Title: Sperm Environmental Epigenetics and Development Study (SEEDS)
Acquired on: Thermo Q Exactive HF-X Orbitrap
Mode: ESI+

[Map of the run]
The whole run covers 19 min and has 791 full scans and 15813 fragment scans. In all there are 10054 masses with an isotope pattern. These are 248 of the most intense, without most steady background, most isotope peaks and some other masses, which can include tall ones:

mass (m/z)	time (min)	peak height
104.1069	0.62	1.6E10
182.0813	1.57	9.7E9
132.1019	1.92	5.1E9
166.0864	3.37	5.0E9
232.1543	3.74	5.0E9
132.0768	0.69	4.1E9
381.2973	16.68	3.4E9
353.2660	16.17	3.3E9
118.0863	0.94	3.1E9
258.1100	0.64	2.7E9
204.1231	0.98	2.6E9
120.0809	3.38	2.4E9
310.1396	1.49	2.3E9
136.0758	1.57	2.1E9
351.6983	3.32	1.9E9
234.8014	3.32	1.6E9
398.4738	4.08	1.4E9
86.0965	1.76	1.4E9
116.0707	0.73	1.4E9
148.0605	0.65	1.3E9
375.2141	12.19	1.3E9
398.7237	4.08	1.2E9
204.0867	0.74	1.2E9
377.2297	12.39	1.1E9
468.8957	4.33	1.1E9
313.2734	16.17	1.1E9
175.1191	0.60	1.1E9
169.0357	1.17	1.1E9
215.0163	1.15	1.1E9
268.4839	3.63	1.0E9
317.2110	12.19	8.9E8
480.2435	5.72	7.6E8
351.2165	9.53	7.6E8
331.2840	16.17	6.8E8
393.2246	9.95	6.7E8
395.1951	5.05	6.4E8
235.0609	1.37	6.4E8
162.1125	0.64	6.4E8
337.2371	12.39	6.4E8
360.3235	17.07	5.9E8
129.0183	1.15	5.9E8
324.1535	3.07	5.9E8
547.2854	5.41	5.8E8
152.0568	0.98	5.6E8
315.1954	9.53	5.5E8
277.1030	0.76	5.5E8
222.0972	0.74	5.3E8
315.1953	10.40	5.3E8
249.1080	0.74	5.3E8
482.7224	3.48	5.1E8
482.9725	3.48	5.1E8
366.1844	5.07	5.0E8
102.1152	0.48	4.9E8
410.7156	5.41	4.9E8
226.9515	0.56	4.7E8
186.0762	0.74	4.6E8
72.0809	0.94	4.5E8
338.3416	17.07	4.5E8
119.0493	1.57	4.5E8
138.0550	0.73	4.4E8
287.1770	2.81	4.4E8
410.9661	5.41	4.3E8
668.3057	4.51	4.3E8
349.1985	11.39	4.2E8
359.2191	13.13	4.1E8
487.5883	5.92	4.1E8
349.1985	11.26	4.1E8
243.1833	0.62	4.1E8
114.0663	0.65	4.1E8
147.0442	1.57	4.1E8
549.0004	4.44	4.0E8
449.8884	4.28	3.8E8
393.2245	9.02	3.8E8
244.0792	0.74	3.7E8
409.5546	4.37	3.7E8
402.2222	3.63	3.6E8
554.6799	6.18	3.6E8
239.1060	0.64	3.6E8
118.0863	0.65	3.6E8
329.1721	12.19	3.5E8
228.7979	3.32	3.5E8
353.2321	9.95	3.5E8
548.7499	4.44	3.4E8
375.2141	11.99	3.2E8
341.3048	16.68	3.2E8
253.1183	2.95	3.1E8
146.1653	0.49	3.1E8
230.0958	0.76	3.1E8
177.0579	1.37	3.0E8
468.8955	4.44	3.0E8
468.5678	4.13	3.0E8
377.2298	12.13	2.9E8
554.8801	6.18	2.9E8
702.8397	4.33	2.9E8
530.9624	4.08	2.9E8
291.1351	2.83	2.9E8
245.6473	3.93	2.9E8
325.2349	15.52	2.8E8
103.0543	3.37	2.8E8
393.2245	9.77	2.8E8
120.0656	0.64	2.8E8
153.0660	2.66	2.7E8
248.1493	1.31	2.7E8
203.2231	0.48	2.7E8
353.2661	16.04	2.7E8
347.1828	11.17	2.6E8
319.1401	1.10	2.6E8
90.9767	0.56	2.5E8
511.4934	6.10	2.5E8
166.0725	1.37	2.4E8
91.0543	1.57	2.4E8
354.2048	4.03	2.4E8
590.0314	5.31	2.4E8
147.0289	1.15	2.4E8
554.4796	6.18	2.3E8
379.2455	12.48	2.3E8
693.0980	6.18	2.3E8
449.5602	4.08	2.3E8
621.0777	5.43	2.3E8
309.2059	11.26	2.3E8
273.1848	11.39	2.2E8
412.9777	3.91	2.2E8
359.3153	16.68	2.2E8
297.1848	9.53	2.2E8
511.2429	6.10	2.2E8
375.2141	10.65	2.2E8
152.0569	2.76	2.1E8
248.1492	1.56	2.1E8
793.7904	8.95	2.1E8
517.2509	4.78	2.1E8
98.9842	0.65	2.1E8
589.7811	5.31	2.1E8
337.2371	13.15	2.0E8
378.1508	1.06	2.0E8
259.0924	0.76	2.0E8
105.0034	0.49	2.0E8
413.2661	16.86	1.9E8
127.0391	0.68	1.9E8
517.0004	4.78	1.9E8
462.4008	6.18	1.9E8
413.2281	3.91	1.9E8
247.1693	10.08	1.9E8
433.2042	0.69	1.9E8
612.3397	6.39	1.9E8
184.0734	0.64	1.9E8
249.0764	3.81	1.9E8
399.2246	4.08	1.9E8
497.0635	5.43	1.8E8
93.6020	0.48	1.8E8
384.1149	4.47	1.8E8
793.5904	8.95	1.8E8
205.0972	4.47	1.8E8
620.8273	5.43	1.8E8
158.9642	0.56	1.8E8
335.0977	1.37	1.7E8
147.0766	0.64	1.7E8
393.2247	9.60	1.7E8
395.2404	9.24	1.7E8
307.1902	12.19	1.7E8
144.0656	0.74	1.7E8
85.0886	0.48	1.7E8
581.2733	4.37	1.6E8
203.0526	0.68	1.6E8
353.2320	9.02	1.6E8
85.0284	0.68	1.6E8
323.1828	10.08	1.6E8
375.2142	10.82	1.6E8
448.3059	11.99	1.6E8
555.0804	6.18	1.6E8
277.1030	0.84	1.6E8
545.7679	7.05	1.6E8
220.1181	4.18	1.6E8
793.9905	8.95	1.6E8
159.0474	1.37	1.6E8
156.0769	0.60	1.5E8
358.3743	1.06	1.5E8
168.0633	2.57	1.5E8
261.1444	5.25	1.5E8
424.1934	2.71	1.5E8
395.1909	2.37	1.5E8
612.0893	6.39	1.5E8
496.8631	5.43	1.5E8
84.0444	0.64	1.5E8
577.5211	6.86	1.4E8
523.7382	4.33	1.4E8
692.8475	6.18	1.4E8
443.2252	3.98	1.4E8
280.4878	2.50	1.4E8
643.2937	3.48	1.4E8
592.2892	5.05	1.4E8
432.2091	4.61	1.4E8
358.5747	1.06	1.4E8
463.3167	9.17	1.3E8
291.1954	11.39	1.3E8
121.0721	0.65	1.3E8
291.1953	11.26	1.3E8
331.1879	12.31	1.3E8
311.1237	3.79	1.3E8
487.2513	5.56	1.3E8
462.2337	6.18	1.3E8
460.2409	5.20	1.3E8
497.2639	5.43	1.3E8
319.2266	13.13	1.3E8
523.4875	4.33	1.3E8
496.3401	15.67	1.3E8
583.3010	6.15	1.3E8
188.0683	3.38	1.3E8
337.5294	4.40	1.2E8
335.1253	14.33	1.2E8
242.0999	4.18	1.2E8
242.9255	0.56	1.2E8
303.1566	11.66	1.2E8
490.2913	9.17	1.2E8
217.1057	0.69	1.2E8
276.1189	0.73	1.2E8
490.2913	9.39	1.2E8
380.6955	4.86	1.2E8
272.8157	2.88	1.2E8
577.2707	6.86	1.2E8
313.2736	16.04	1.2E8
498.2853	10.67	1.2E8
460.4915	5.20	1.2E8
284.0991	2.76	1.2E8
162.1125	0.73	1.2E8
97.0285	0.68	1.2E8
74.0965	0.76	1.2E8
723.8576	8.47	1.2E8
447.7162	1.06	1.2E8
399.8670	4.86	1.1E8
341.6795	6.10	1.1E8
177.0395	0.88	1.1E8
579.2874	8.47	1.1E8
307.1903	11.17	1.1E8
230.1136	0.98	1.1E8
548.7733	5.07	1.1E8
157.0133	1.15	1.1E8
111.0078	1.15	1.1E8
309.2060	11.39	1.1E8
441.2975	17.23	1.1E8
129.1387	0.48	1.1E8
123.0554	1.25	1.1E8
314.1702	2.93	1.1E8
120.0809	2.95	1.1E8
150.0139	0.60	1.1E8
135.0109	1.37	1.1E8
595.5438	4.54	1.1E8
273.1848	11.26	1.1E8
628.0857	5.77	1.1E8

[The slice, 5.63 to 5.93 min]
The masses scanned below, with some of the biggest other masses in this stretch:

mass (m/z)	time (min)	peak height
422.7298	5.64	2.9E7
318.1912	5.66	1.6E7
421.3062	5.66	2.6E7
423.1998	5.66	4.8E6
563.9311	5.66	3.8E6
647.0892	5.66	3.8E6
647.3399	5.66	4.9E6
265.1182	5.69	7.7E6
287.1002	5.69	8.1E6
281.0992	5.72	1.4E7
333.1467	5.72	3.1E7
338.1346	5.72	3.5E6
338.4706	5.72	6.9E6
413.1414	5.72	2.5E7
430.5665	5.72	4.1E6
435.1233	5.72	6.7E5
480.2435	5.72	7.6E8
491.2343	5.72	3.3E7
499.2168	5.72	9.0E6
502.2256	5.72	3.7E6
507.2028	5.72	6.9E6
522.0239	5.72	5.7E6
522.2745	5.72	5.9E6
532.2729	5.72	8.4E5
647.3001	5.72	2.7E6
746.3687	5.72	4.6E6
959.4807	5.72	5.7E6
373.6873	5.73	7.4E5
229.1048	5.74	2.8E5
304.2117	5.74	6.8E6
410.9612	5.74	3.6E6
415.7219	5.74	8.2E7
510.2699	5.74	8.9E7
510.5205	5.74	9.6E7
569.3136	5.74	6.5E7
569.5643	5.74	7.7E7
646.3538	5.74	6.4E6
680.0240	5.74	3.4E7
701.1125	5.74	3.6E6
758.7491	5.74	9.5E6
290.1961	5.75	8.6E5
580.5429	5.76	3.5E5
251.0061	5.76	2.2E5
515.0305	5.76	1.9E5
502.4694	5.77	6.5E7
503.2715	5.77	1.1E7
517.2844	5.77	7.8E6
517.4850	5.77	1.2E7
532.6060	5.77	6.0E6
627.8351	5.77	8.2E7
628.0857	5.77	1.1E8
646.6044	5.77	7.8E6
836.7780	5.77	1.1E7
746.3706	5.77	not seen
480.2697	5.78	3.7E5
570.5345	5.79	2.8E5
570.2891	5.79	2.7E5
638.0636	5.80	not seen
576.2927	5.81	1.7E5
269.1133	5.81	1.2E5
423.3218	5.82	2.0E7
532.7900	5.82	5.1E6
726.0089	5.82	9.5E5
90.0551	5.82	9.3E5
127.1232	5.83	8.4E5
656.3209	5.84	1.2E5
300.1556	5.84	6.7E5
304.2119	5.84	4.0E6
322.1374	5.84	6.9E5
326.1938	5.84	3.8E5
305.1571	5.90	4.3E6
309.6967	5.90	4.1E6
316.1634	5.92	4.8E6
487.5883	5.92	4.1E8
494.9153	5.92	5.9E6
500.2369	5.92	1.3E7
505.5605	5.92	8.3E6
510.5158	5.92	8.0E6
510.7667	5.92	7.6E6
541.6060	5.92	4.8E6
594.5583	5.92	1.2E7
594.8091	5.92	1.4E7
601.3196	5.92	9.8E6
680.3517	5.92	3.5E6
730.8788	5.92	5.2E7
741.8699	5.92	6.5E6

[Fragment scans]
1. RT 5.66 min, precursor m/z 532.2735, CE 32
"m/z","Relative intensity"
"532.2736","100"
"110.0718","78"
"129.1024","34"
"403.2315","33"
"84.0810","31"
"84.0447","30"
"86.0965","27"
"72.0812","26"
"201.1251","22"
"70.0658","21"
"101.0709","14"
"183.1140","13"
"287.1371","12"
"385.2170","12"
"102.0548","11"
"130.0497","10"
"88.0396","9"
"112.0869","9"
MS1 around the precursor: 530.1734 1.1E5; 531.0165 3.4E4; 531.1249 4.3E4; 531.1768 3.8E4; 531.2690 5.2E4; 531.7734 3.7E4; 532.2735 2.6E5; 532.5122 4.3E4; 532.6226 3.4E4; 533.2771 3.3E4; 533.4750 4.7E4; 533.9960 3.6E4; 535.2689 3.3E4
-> Likely formula C21H37N7O9 ([M+H]+, ion C21H38N7O9+). Likely class: Polypeptides. A better scan would help confirm this.
Possible structures for C21H37N7O9 [M+H]+ (probability): CC(C)C(N)C(=O)NC(CCCNC(=N)N)C(=O)NC(CCC(=O)O)C(=O)NC(CCC(=O)O)C(=O)O (in silico) (0.12) | something else (0.88)
Fragment ions: 70.0658 C4H8N+ | 72.0812 C4H10N+ | 84.0447 C4H6NO+ | 84.0810 C5H10N+ | 86.0965 C5H12N+ | 88.0396 C3H6NO2+ | 101.0709 C4H9N2O+ | 102.0548 C4H8NO2+ | 110.0718 C5H8N3+ | 112.0869 C5H10N3+ | 129.1024 C6H13N2O+ | 130.0497 C5H8NO3+ | 532.2736 C21H38N7O9+ precursor

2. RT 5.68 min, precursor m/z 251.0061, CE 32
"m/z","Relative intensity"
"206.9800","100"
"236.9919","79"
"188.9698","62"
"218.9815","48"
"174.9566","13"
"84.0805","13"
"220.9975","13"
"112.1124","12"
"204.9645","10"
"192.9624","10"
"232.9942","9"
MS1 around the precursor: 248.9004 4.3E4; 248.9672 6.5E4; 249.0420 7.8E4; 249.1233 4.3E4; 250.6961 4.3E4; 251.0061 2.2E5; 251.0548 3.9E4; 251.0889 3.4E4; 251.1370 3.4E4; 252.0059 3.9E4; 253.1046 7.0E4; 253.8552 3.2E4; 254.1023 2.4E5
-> Likely inorganic or metal-containing ion.

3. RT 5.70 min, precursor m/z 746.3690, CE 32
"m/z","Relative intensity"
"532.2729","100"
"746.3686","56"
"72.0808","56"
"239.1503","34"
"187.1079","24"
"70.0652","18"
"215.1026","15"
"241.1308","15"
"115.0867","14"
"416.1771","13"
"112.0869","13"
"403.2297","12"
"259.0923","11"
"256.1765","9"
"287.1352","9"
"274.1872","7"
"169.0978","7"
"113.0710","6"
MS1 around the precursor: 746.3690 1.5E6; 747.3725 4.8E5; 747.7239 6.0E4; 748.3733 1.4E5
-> Likely formula C30H51N9O13 ([M+H]+, ion C30H52N9O13+). Likely class: Carboxylic acids and derivatives.
Possible structures for C30H51N9O13 [M+H]+ (probability): CC(C)C(N)C(=O)NC(CC(=O)O)C(=O)NC(C(=O)NC(CCCNC(=N)N)C(=O)NC(CCC(=O)O)C(=O)NC(CCC(=O)O)C(=O)O)C(C)C (in silico) (0.13) | something else (0.87)
Fragment ions: 70.0652 C4H8N+ | 72.0808 C4H10N+ | 112.0869 C5H10N3+ | 113.0710 C5H9N2O+ | 115.0867 C5H11N2O+ | 169.0978 C8H13N2O2+ | 187.1079 C8H15N2O3+ | 215.1026 C9H15N2O4+ | 239.1503 C11H19N4O2+ | 241.1308 C12H19NO4+• | 256.1765 C11H22N5O2+ | 259.0923 C10H15N2O6+ | 274.1872 C11H24N5O3+ | 287.1352 C11H19N4O5+ | 746.3686 C30H52N9O13+ precursor

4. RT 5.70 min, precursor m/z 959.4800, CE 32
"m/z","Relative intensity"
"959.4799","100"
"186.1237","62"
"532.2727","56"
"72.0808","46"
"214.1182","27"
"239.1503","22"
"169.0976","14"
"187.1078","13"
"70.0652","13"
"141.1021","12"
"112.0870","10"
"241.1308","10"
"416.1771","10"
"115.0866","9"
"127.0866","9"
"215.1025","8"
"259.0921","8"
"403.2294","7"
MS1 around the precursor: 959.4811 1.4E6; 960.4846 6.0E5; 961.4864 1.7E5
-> Likely formula C39H66N12O16 ([M+H]+, ion C39H67N12O16+).
Fragment ions: 70.0652 C4H8N+ | 72.0808 C4H10N+ | 112.0870 C5H10N3+ | 115.0866 C5H11N2O+ | 127.0866 C6H11N2O+ | 141.1021 C7H13N2O+ | 169.0976 C8H13N2O2+ | 186.1237 C8H16N3O2+ | 187.1078 C8H15N2O3+ | 214.1182 C9H16N3O3+ | 215.1025 C9H15N2O4+ | 239.1503 C11H19N4O2+ | 241.1308 C12H19NO4+• | 259.0921 C10H15N2O6+ | 959.4799 C39H67N12O16+ precursor

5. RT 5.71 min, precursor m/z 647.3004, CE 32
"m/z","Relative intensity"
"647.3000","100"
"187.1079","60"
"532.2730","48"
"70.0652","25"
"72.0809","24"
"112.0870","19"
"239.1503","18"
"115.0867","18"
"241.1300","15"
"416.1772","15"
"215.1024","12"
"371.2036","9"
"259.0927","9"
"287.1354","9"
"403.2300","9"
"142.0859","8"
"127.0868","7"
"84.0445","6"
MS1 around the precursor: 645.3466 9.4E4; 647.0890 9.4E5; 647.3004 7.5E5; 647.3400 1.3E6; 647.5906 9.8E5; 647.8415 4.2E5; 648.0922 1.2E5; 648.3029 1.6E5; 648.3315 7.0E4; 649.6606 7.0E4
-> Likely formula C25H42N8O12 ([M+H]+, ion C25H43N8O12+). Likely class: Polypeptides.
Possible structures for C25H42N8O12 [M+H]+ (probability): CC(C)C(NC(=O)C(N)CC(=O)O)C(=O)NC(CCCNC(=N)N)C(=O)NC(CCC(=O)O)C(=O)NC(CCC(=O)O)C(=O)O (in silico) (0.20) | something else (0.80)
Fragment ions: 70.0652 C4H8N+ | 72.0809 C4H10N+ | 84.0445 C4H6NO+ | 112.0870 C5H10N3+ | 115.0867 C5H11N2O+ | 127.0868 C6H11N2O+ | 142.0859 C7H12NO2+ | 187.1079 C8H15N2O3+ | 215.1024 C9H15N2O4+ | 239.1503 C11H19N4O2+ | 241.1300 C10H17N4O3+ | 259.0927 C10H15N2O6+ | 287.1354 C11H19N4O5+ | 532.2730 C21H38N7O9+ | 647.3000 C25H43N8O12+ precursor

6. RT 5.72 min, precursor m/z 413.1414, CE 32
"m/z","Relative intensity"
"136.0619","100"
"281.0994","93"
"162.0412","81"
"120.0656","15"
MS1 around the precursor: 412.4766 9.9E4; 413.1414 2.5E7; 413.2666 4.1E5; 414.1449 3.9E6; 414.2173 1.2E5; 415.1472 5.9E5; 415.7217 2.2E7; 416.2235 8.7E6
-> N6-Threonylcarbamoyladenosine, C15H20N6O8, [M+H]+, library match (level 2). SMILES CC(O)C(NC(=O)Nc1ncnc2c1ncn2C1OC(CO)C(O)C1O)C(=O)O Regioisomers cannot be ruled out by MS2. Class: Nucleosides, nucleotides, and analogues / Purine nucleosides.
Fragment ions: 120.0656 C4H10NO3+ (*NC(C(=O)O)C(C)O) | 136.0619 C5H6N5+ protonated adenine | 162.0412 C6H4N5O+ | 281.0994 C10H13N6O4+ (*n1cnc2c(NC(=O)NC(C(=O)O)C(C)O)ncnc21)

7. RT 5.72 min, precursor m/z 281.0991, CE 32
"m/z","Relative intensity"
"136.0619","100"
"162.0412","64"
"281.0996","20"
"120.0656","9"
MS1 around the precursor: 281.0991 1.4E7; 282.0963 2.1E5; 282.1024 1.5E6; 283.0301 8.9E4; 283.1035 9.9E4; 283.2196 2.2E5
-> Comes out with scan 6, which has this ion among its fragments, so it may be a piece formed before the scan. Without that clue: Tentatively 3-hydroxy-2-(7H-purin-6-ylcarbamoylamino)butanoic acid, CC(O)C(NC(=O)Nc1ncnc2nc[nH]c12)C(=O)O (C10H12N6O4, [M+H]+).
Possible structures for C10H12N6O4 [M+H]+ (probability): 3-hydroxy-2-(7H-purin-6-ylcarbamoylamino)butanoic acid, CC(O)C(NC(=O)Nc1ncnc2nc[nH]c12)C(=O)O (0.66) | something else (0.34)
Fragment ions: 120.0656 C4H10NO3+ | 136.0619 C5H6N5+ | 162.0412 C6H4N5O+ | 281.0996 C10H13N6O4+ precursor

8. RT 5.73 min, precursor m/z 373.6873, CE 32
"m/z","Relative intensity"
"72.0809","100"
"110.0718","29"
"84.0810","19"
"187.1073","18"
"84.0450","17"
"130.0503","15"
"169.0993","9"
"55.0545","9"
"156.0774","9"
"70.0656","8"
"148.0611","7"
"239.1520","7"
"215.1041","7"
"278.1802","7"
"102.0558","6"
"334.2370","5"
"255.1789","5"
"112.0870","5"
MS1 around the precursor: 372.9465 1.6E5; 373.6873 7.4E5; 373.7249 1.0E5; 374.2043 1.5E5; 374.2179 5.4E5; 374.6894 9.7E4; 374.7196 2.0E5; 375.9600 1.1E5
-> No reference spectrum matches. No formula scored well. Small ions: 156.0774 C6H10N3O2+, 130.0503 C5H8NO3+, 110.0718 C5H8N3+, 84.0810 C5H10N+, 84.0450 C4H6NO+, 72.0809 C4H10N+, 70.0656 C4H8N+, 55.0545 C4H7+. Possible markers: 110.0718 (histidine immonium), 84.0810 (lysine or pipecolate immonium), 84.0450 (glutamate or glutamine fragment). The spectrum may be mixed.

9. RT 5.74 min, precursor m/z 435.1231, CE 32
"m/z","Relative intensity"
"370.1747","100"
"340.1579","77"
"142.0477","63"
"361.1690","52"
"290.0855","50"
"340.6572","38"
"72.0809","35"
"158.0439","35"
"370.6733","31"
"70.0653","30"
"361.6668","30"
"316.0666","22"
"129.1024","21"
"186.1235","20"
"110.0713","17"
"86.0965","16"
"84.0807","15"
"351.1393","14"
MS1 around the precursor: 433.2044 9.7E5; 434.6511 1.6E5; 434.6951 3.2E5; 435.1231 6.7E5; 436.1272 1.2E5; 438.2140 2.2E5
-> Comes out with scan 6, and the two masses fit one molecule, C15H20N6O8, as [M+H]+ there and [M+Na]+ here. So this ion is probably C15H20N6NaO8+.
Fragment ions: 70.0653 C4H8N+ | 72.0809 C4H10N+ | 84.0807 C5H10N+ | 86.0965 C5H12N+ | 110.0713 C5H8N3+ | 129.1024 C6H13N2O+ | 142.0477 C4H9NNaO3+ | 158.0439 C5H5N5Na+ | 186.1235 C8H16N3O2+ | 351.1393 C12H20N6NaO5+ (loss of C3O3)

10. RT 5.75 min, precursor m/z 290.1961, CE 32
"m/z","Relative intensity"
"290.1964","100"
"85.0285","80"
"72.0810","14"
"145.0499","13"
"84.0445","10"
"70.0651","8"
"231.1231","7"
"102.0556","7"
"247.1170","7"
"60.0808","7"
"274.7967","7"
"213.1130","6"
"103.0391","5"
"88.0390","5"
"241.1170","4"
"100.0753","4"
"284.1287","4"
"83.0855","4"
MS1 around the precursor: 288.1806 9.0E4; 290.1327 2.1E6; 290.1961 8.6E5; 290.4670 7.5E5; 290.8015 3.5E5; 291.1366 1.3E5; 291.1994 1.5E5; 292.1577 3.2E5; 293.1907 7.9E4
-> Tentatively the lipid CAR 7:0;O (C14H27NO5, [M+H]+). The spectrum may be mixed.
Fragment ions: 60.0808 C3H10N+ | 70.0651 C4H8N+ | 72.0810 C4H10N+ | 83.0855 C6H11+ | 84.0445 C4H6NO+ | 85.0285 C4H5O2+ | 88.0390 C3H6NO2+ | 100.0753 C5H10NO+ | 102.0556 C4H8NO2+ | 103.0391 C4H7O3+ | 145.0499 C6H9O4+ | 213.1130 C11H17O4+ | 231.1231 C11H19O5+ (loss of C3H9N) | 290.1964 C14H28NO5+ precursor

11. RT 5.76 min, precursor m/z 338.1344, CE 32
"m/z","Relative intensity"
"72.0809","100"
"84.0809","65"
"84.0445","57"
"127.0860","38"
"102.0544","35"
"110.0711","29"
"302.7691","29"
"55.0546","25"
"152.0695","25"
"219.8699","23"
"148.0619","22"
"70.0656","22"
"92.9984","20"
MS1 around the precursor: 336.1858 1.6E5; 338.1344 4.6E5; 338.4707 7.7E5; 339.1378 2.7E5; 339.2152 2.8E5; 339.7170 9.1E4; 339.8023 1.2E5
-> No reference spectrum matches. No formula scored well. Small ions: 148.0619 C6H6N5+, 110.0711 C5H8N3+, 84.0809 C5H10N+, 84.0445 C4H6NO+, 72.0809 C4H10N+, 70.0656 C4H8N+, 55.0546 C4H7+. Possible markers: 110.0711 (histidine immonium), 84.0809 (lysine or pipecolate immonium), 84.0445 (glutamate or glutamine fragment). The spectrum may be mixed.

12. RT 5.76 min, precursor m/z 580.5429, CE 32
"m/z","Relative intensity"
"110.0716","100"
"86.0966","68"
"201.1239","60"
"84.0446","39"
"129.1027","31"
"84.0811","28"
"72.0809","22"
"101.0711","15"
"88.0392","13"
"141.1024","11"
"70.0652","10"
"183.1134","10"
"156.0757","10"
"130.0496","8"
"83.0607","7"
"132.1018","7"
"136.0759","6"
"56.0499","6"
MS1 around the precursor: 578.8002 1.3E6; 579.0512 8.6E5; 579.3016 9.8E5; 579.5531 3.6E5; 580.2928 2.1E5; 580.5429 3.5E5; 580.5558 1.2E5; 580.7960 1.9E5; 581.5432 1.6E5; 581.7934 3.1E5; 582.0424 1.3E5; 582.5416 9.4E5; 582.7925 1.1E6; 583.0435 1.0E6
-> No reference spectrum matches. No formula scored well. Small ions: 141.1024 C7H13N2O+, 136.0759 C8H10NO+, 132.1018 C6H14NO2+, 130.0496 C5H8NO3+, 129.1027 C6H13N2O+, 110.0716 C5H8N3+, 101.0711 C4H9N2O+, 88.0392 C3H6NO2+, 86.0966 C5H12N+, 84.0811 C5H10N+, 84.0446 C4H6NO+, 83.0607 C4H7N2+, 72.0809 C4H10N+, 70.0652 C4H8N+, 56.0499 C3H6N+. Possible markers: 110.0716 (histidine immonium), 86.0966 (leucine or isoleucine immonium), 84.0811 (lysine or pipecolate immonium). The spectrum may be mixed.

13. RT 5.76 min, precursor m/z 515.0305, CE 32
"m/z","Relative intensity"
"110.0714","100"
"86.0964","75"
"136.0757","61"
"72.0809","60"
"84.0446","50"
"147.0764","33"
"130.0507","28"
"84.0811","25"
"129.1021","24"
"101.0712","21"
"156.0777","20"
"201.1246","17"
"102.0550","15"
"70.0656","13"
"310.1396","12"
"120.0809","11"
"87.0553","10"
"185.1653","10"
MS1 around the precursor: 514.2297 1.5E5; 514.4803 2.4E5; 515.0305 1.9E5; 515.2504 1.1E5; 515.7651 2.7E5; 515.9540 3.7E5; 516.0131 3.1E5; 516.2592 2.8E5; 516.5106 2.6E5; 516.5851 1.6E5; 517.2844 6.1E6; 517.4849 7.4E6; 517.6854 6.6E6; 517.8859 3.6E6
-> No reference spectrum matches. No formula scored well. Small ions: 147.0764 C5H11N2O3+, 136.0757 C8H10NO+, 129.1021 C6H13N2O+, 120.0809 C8H10N+, 110.0714 C5H8N3+, 102.0550 C4H8NO2+, 101.0712 C4H9N2O+, 87.0553 C3H7N2O+, 86.0964 C5H12N+, 84.0811 C5H10N+, 84.0446 C4H6NO+, 72.0809 C4H10N+, 70.0656 C4H8N+. Possible markers: 136.0757 (tyrosine immonium), 110.0714 (histidine immonium), 86.0964 (leucine or isoleucine immonium). The spectrum may be mixed.

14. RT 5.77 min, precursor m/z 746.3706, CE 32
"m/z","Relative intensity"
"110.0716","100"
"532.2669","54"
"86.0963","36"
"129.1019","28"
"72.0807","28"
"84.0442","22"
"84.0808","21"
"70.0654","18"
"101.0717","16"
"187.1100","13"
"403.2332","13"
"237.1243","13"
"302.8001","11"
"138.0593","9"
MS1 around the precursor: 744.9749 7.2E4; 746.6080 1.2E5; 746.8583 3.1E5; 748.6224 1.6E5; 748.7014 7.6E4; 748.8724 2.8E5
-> Best ion formula, uncertain: C30H52N9O13+. A better scan would help confirm this.
Fragment ions: 70.0654 C4H8N+ | 72.0807 C4H10N+ | 84.0442 C4H6NO+ | 84.0808 C5H10N+ | 86.0963 C5H12N+ | 101.0717 C4H9N2O+ | 110.0716 C5H8N3+ | 129.1019 C6H13N2O+ | 187.1100 C11H13N3+• | 237.1243 C12H17N2O3+

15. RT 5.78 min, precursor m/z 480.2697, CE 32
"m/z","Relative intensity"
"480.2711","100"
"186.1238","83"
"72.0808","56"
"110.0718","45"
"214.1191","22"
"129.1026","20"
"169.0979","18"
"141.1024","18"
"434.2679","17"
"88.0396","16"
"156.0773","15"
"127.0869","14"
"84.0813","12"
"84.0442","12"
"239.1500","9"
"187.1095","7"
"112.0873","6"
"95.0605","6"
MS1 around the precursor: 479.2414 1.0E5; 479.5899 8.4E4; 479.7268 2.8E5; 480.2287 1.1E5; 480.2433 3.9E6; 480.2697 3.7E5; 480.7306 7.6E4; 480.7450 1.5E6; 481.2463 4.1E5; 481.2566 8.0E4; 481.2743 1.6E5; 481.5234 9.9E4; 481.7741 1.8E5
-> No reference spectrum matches. Ranked ion formulas (unconfirmed): C24H38N3O7+ 0.33. Small ions: 169.0979 C8H13N2O2+, 156.0773 C6H10N3O2+, 141.1024 C7H13N2O+, 129.1026 C6H13N2O+, 127.0869 C6H11N2O+, 112.0873 C5H10N3+, 110.0718 C5H8N3+, 95.0605 C5H7N2+, 88.0396 C3H6NO2+, 84.0813 C5H10N+, 84.0442 C4H6NO+, 72.0808 C4H10N+. Possible markers: 110.0718 (histidine immonium). The spectrum may be mixed.

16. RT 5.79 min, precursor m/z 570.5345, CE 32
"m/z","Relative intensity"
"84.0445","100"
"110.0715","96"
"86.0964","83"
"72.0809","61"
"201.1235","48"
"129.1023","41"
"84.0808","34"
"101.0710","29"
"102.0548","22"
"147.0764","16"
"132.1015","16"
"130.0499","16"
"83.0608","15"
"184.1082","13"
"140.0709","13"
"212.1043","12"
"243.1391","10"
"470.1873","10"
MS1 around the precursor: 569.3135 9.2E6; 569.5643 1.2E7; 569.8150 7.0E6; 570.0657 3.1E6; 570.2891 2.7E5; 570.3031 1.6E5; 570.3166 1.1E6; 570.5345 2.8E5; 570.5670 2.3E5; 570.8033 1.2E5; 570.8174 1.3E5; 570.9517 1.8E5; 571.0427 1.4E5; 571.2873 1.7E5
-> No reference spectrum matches. No formula scored well. Small ions: 147.0764 C5H11N2O3+, 140.0709 C7H10NO2+, 130.0499 C5H8NO3+, 129.1023 C6H13N2O+, 110.0715 C5H8N3+, 102.0548 C4H8NO2+, 101.0710 C4H9N2O+, 86.0964 C5H12N+, 84.0808 C5H10N+, 84.0445 C4H6NO+, 83.0608 C4H7N2+, 72.0809 C4H10N+. Possible markers: 110.0715 (histidine immonium), 86.0964 (leucine or isoleucine immonium), 84.0808 (lysine or pipecolate immonium). The spectrum may be mixed.

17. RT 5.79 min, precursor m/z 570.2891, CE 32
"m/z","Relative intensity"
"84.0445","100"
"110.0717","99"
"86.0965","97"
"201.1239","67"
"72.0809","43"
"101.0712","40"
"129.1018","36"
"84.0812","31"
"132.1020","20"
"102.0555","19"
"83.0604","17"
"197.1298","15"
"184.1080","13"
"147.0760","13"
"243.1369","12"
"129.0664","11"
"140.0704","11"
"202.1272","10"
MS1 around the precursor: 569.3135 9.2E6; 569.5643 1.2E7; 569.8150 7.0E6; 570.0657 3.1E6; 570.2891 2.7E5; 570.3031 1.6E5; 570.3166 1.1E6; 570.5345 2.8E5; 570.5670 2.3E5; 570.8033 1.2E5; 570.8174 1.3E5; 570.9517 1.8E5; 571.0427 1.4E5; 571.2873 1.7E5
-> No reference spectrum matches. No formula scored well. Small ions: 140.0704 C7H10NO2+, 132.1020 C6H14NO2+, 129.0664 C5H9N2O2+, 110.0717 C5H8N3+, 102.0555 C4H8NO2+, 101.0712 C4H9N2O+, 86.0965 C5H12N+, 84.0812 C5H10N+, 84.0445 C4H6NO+, 83.0604 C4H7N2+, 72.0809 C4H10N+. Possible markers: 110.0717 (histidine immonium), 86.0965 (leucine or isoleucine immonium), 84.0812 (lysine or pipecolate immonium). The spectrum may be mixed.

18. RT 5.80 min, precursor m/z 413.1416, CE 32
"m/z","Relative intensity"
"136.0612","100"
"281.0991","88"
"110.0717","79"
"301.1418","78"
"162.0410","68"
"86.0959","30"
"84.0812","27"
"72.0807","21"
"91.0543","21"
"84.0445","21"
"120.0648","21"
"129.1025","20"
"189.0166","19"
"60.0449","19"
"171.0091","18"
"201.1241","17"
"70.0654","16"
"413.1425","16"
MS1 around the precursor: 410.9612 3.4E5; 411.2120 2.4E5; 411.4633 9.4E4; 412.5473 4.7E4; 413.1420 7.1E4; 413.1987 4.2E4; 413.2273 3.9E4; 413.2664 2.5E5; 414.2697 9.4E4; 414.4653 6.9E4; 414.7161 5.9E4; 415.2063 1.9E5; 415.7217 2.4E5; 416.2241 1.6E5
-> Tentatively N6-Threonylcarbamoyladenosine, CC(O)C(NC(=O)Nc1ncnc2c1ncn2C1OC(CO)C(O)C1O)C(=O)O (C15H20N6O8, [M+H]+). Likely class: Purine nucleosides. A better scan would help confirm this. The spectrum may be mixed.
Possible structures for C15H20N6O8 [M+H]+ (probability): N6-Threonylcarbamoyladenosine, CC(O)C(NC(=O)Nc1ncnc2c1ncn2C1OC(CO)C(O)C1O)C(=O)O (0.68) | CC(O)C(NC(=O)Nc1ncnc2nc[nH]c12)C(=O)OC1OC(CO)C(O)C1O (0.03) | something else (0.29)
Fragment ions: 60.0449 C2H6NO+ | 70.0654 C4H8N+ | 72.0807 C4H10N+ | 84.0445 C4H6NO+ | 84.0812 C5H10N+ | 86.0959 C5H12N+ | 91.0543 C7H7+ | 110.0717 C5H8N3+ | 120.0648 C4H10NO3+ | 129.1025 C6H13N2O+ | 162.0410 C6H4N5O+ | 201.1241 C9H17N2O3+ | 281.0991 C10H13N6O4+ | 301.1418 C14H17N6O2+ | 413.1425 C15H21N6O8+ precursor

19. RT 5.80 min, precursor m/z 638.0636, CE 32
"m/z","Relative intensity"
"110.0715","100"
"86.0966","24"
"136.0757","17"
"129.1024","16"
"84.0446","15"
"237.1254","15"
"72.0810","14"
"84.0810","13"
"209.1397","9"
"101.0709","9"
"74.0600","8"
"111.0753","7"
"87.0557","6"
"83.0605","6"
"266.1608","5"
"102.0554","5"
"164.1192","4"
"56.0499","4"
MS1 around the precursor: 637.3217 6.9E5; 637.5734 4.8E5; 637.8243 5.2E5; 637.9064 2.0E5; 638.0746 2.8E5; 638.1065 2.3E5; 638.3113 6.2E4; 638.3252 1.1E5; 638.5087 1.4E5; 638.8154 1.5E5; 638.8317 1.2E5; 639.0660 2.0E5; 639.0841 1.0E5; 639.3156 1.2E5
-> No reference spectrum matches. No formula scored well. Small ions: 136.0757 C8H10NO+, 129.1024 C6H13N2O+, 110.0715 C5H8N3+, 101.0709 C4H9N2O+, 87.0557 C3H7N2O+, 86.0966 C5H12N+, 84.0810 C5H10N+, 84.0446 C4H6NO+, 83.0605 C4H7N2+, 74.0600 C3H8NO+, 72.0810 C4H10N+. Possible markers: 136.0757 (tyrosine immonium), 110.0715 (histidine immonium), 86.0966 (leucine or isoleucine immonium).

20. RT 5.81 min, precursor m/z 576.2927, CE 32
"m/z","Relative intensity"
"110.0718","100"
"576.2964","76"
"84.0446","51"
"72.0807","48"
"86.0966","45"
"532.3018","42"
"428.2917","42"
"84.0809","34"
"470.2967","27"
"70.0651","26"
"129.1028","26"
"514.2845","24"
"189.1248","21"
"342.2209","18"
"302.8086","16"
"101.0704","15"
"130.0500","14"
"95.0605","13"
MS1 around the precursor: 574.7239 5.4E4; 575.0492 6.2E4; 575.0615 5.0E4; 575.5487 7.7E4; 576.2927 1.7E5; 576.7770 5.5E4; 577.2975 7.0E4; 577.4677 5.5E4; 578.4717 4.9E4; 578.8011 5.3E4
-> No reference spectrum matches. Ranked ion formulas (unconfirmed): C30H46N3O4S2+ 0.12. Losses from the precursor: CO2 to 532.3018. Small ions: 130.0500 C5H8NO3+, 129.1028 C6H13N2O+, 110.0718 C5H8N3+, 95.0605 C5H7N2+, 86.0966 C5H12N+, 84.0809 C5H10N+, 84.0446 C4H6NO+, 72.0807 C4H10N+, 70.0651 C4H8N+. Possible markers: 110.0718 (histidine immonium), 86.0966 (leucine or isoleucine immonium), 84.0809 (lysine or pipecolate immonium).

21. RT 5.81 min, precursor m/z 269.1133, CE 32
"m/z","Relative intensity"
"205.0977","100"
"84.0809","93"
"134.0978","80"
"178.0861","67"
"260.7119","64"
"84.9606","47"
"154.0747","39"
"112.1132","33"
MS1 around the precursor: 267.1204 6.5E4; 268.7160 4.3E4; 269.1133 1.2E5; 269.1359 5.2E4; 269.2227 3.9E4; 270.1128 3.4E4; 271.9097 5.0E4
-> Best ion formula, uncertain: C12H17N2O5+. The spectrum may be mixed.
Fragment ions: 84.0809 C5H10N+ | 112.1132 C7H14N+ | 154.0747 C7H10N2O2+• | 178.0861 C10H12NO2+ (loss of C2H5NO3) | 205.0977 C11H13N2O2+ (loss of CH2O2 + H2O)

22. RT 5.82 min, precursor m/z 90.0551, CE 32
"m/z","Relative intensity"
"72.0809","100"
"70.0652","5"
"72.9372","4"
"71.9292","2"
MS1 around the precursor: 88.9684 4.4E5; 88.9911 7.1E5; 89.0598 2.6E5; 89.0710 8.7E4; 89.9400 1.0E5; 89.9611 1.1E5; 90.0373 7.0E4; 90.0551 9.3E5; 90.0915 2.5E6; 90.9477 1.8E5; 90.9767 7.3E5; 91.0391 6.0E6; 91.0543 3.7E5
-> Best ion formula, uncertain: C3H8NO2+. Much of the strong signal is not assigned to this ion. The spectrum may be mixed.

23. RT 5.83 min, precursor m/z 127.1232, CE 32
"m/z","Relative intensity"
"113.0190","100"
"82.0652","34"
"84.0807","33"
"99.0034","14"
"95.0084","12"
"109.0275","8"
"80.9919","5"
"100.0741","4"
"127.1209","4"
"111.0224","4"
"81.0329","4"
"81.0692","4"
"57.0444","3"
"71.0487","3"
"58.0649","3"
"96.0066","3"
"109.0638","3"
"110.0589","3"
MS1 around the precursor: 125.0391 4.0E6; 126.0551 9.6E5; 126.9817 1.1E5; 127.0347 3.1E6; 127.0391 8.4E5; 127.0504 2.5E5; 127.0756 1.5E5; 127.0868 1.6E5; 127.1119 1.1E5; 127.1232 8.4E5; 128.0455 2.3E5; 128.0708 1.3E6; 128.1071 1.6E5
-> Best ion formula, uncertain: C7H15N2+. This spectrum alone may not be enough to confirm it. The spectrum may be mixed.

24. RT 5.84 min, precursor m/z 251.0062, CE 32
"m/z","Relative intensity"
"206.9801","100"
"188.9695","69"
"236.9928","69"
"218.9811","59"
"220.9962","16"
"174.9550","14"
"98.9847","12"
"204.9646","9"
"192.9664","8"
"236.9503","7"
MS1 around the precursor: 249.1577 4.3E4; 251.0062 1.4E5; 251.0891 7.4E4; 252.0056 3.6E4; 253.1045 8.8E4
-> Likely inorganic or metal-containing ion.

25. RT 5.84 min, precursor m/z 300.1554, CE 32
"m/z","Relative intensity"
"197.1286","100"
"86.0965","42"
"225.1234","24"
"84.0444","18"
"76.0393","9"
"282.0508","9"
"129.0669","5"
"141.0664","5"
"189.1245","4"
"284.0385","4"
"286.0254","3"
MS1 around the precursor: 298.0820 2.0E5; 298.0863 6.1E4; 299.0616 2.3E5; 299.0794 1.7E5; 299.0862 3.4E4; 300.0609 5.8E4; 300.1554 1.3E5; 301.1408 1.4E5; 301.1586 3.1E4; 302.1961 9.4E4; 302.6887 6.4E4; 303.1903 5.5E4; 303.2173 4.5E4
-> Likely formula C13H21N3O5 ([M+H]+, ion C13H22N3O5+).
Fragment ions: 76.0393 C2H6NO2+ | 84.0444 C4H6NO+ | 86.0965 C5H12N+ | 129.0669 C5H9N2O2+ | 141.0664 C6H9N2O2+ | 189.1245 C8H17N2O3+ | 197.1286 C10H17N2O2+ | 225.1234 C11H17N2O3+ (loss of C2H5NO2)

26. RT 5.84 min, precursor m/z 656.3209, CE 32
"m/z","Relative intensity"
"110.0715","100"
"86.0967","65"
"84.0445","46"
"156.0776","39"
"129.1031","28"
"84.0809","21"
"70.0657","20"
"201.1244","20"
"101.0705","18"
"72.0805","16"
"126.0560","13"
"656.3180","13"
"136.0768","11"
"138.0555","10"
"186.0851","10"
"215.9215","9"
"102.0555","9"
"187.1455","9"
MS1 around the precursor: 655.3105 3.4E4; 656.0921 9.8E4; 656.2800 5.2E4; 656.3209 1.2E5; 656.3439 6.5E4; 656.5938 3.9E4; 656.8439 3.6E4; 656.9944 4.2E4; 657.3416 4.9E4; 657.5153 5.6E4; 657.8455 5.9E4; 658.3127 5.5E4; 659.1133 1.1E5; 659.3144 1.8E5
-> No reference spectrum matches. No formula scored well. Small ions: 138.0555 C7H8NO2+, 110.0715 C5H8N3+, 102.0555 C4H8NO2+, 86.0967 C5H12N+, 84.0809 C5H10N+, 84.0445 C4H6NO+, 72.0805 C4H10N+, 70.0657 C4H8N+. Possible markers: 110.0715 (histidine immonium), 86.0967 (leucine or isoleucine immonium), 84.0809 (lysine or pipecolate immonium). The spectrum may be mixed.

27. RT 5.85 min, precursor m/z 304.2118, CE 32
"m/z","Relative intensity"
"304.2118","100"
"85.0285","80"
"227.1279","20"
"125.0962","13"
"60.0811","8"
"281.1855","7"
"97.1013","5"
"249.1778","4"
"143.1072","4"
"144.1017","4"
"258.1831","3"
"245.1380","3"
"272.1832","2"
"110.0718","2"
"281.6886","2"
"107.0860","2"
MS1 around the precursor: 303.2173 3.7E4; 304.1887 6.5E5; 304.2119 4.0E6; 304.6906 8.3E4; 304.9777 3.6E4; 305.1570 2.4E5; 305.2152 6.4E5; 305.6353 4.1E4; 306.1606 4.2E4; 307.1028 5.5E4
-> Level 3: CAR 8:0;O | C15H29NO5 | [M+H]+. Only the carbons, unsaturation and extra oxygens of the chain are known.
Fragment ions: 60.0811 C3H10N+ | 85.0285 C4H5O2+ | 97.1013 C7H13+ | 125.0962 C8H13O+ | 143.1072 C8H15O2+ | 144.1017 C7H14NO2+ | 227.1279 C12H19O4+ | 304.2118 C15H30NO5+ precursor

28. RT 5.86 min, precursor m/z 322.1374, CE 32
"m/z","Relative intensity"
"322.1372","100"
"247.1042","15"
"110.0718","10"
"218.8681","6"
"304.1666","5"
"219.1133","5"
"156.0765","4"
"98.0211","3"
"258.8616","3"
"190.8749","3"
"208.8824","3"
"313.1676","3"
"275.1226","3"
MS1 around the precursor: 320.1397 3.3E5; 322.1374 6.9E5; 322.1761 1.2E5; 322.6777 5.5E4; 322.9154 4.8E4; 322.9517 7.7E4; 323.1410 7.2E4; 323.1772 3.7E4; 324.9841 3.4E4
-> Elutes with scan 25, and the two masses fit one molecule, C13H21N3O5, as [M+H]+ there and [M+Na]+ here. The ion is then C13H21N3NaO5+.

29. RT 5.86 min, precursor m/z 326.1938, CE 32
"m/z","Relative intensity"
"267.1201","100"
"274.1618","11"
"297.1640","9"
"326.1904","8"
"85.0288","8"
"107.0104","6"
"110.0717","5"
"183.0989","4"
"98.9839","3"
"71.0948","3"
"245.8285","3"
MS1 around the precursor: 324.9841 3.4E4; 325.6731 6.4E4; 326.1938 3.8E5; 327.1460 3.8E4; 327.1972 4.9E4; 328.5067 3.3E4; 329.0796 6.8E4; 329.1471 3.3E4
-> Appears at about the same time as scan 27, and together they fit one molecule, C15H29NO5, as [M+H]+ there and [M+Na]+ here. Tentatively the lipid CAR 8:0;O (C15H29NO5, [M+Na]+).
Fragment ions: 85.0288 C4H5O2+ | 107.0104 C4H4NaO2+ | 183.0989 C8H16NaO3+ | 267.1201 C12H20NaO5+ (loss of C3H9N) | 274.1618 C11H25NNaO5+ (loss of C4H4) | 326.1904 C15H29NNaO5+ precursor

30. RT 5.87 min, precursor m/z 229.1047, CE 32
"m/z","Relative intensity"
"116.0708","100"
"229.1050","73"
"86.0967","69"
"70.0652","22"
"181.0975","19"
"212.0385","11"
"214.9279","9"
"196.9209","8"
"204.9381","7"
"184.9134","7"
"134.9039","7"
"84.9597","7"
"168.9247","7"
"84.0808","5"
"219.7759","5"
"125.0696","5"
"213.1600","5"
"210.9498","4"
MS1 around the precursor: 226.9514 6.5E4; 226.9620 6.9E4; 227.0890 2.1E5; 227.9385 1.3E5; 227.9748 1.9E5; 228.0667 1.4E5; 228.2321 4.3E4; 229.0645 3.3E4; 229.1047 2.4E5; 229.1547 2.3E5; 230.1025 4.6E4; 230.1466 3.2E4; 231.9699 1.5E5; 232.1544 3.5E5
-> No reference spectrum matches. No formula scored well. Small ions: 86.0967 C5H12N+, 84.0808 C5H10N+, 70.0652 C4H8N+. Possible markers: 86.0967 (leucine or isoleucine immonium), 70.0652 (proline immonium). The spectrum may be mixed.

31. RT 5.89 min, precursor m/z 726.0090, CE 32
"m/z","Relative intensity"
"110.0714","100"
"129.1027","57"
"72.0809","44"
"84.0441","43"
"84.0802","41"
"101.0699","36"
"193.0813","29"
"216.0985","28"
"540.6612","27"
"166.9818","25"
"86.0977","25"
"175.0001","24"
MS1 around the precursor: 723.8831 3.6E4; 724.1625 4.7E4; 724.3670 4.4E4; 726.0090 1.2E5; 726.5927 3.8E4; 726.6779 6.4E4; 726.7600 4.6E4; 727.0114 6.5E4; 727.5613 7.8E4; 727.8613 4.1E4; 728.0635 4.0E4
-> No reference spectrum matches. No formula scored well. Small ions: 129.1027 C6H13N2O+, 110.0714 C5H8N3+, 84.0441 C4H6NO+, 72.0809 C4H10N+. Possible markers: 110.0714 (histidine immonium), 84.0441 (glutamate or glutamine fragment).

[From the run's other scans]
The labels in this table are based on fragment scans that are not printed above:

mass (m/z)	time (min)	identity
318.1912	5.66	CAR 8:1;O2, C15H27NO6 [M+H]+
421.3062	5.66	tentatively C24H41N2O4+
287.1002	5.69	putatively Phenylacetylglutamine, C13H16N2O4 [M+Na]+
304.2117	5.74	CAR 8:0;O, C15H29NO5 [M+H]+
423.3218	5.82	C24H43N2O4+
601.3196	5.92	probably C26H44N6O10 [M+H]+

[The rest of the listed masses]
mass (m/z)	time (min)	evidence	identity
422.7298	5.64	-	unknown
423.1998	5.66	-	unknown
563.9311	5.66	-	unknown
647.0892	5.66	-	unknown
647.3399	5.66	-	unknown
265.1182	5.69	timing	probably [M+H]+ of the molecule that gives 287.1002 (putatively Phenylacetylglutamine)
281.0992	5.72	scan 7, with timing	tentatively 3-hydroxy-2-(7H-purin-6-ylcarbamoylamino)butanoic acid, C10H12N6O4 [M+H]+, though it may just be an in-source fragment of the molecule that gives 413.1414 (putatively N6-Threonylcarbamoyladenosine)
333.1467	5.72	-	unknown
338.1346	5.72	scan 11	unknown
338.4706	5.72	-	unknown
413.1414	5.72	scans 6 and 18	putatively N6-Threonylcarbamoyladenosine, C15H20N6O8 [M+H]+
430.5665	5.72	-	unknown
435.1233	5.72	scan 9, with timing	probably [M+Na]+ of the molecule that gives 413.1414 (putatively N6-Threonylcarbamoyladenosine)
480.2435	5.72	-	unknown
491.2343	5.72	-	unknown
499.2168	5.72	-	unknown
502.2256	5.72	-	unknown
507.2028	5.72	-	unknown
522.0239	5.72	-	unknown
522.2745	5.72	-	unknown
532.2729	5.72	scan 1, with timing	C21H38N7O9+, probably an in-source fragment of the molecule that gives 959.4807 (C39H66N12O16)
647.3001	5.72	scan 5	probably C25H42N8O12 [M+H]+
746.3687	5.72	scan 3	probably C30H51N9O13 [M+H]+
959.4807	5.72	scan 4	probably C39H66N12O16 [M+H]+
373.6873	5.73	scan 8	unknown
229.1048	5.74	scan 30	unknown
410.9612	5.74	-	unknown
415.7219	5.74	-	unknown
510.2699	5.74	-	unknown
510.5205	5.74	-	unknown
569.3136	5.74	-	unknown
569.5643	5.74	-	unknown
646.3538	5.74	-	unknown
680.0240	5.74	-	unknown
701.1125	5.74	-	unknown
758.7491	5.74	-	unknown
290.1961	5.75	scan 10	tentatively CAR 7:0;O, C14H27NO5 [M+H]+ (the spectrum may be mixed)
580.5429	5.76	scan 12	unknown
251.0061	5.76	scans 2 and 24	probably an inorganic or metal-containing ion
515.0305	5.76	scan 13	unknown
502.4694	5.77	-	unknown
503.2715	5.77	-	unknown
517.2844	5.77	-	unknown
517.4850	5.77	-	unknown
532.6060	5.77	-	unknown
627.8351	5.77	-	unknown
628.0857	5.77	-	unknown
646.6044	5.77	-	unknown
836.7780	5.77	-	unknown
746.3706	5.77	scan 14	tentatively C30H52N9O13+ (not in the survey scan, so doubtful)
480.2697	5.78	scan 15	unknown
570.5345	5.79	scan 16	unknown
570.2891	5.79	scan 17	unknown
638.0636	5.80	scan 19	unknown
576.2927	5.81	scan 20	unknown
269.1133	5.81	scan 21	tentatively C12H17N2O5+ (the spectrum may be mixed)
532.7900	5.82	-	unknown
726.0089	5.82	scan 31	unknown
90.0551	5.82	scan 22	tentatively C3H8NO2+ (the spectrum may be mixed)
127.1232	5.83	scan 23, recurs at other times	tentatively C7H15N2+ (the spectrum may be mixed) (perhaps background, or a peak's tail)
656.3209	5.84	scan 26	unknown
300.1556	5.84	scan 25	probably C13H21N3O5 [M+H]+
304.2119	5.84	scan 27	CAR 8:0;O, C15H29NO5 [M+H]+
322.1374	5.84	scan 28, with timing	probably [M+Na]+ of the molecule that gives 300.1556 (C13H21N3O5)
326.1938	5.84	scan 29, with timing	probably [M+Na]+ of the molecule that gives 304.2119 (CAR 8:0;O)
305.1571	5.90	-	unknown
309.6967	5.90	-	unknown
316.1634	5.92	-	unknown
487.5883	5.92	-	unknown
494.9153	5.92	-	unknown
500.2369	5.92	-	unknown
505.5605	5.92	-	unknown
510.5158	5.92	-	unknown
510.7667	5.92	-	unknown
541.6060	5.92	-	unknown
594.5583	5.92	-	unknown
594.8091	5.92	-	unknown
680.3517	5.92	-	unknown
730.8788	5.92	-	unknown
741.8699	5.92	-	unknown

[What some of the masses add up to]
- At 5.69 min, 2 masses probably come from one molecule, putatively Phenylacetylglutamine (C13H16N2O4): 287.1002 [M+Na]+ and 265.1182 [M+H]+.
- At 5.72 min, 2 masses probably come from one molecule, putatively N6-Threonylcarbamoyladenosine (C15H20N6O8): 413.1414 [M+H]+ and 435.1233 [M+Na]+.
- At 5.72 min, 2 masses probably come from one molecule, C39H66N12O16: 959.4807 [M+H]+ and 532.2729 fragment.
- At 5.84 min, 2 masses probably come from one molecule, CAR 8:0;O (C15H29NO5): 304.2119 [M+H]+ and 326.1938 [M+Na]+.
- At 5.84 min, 2 masses probably come from one molecule, C13H21N3O5: 300.1556 [M+H]+ and 322.1374 [M+Na]+.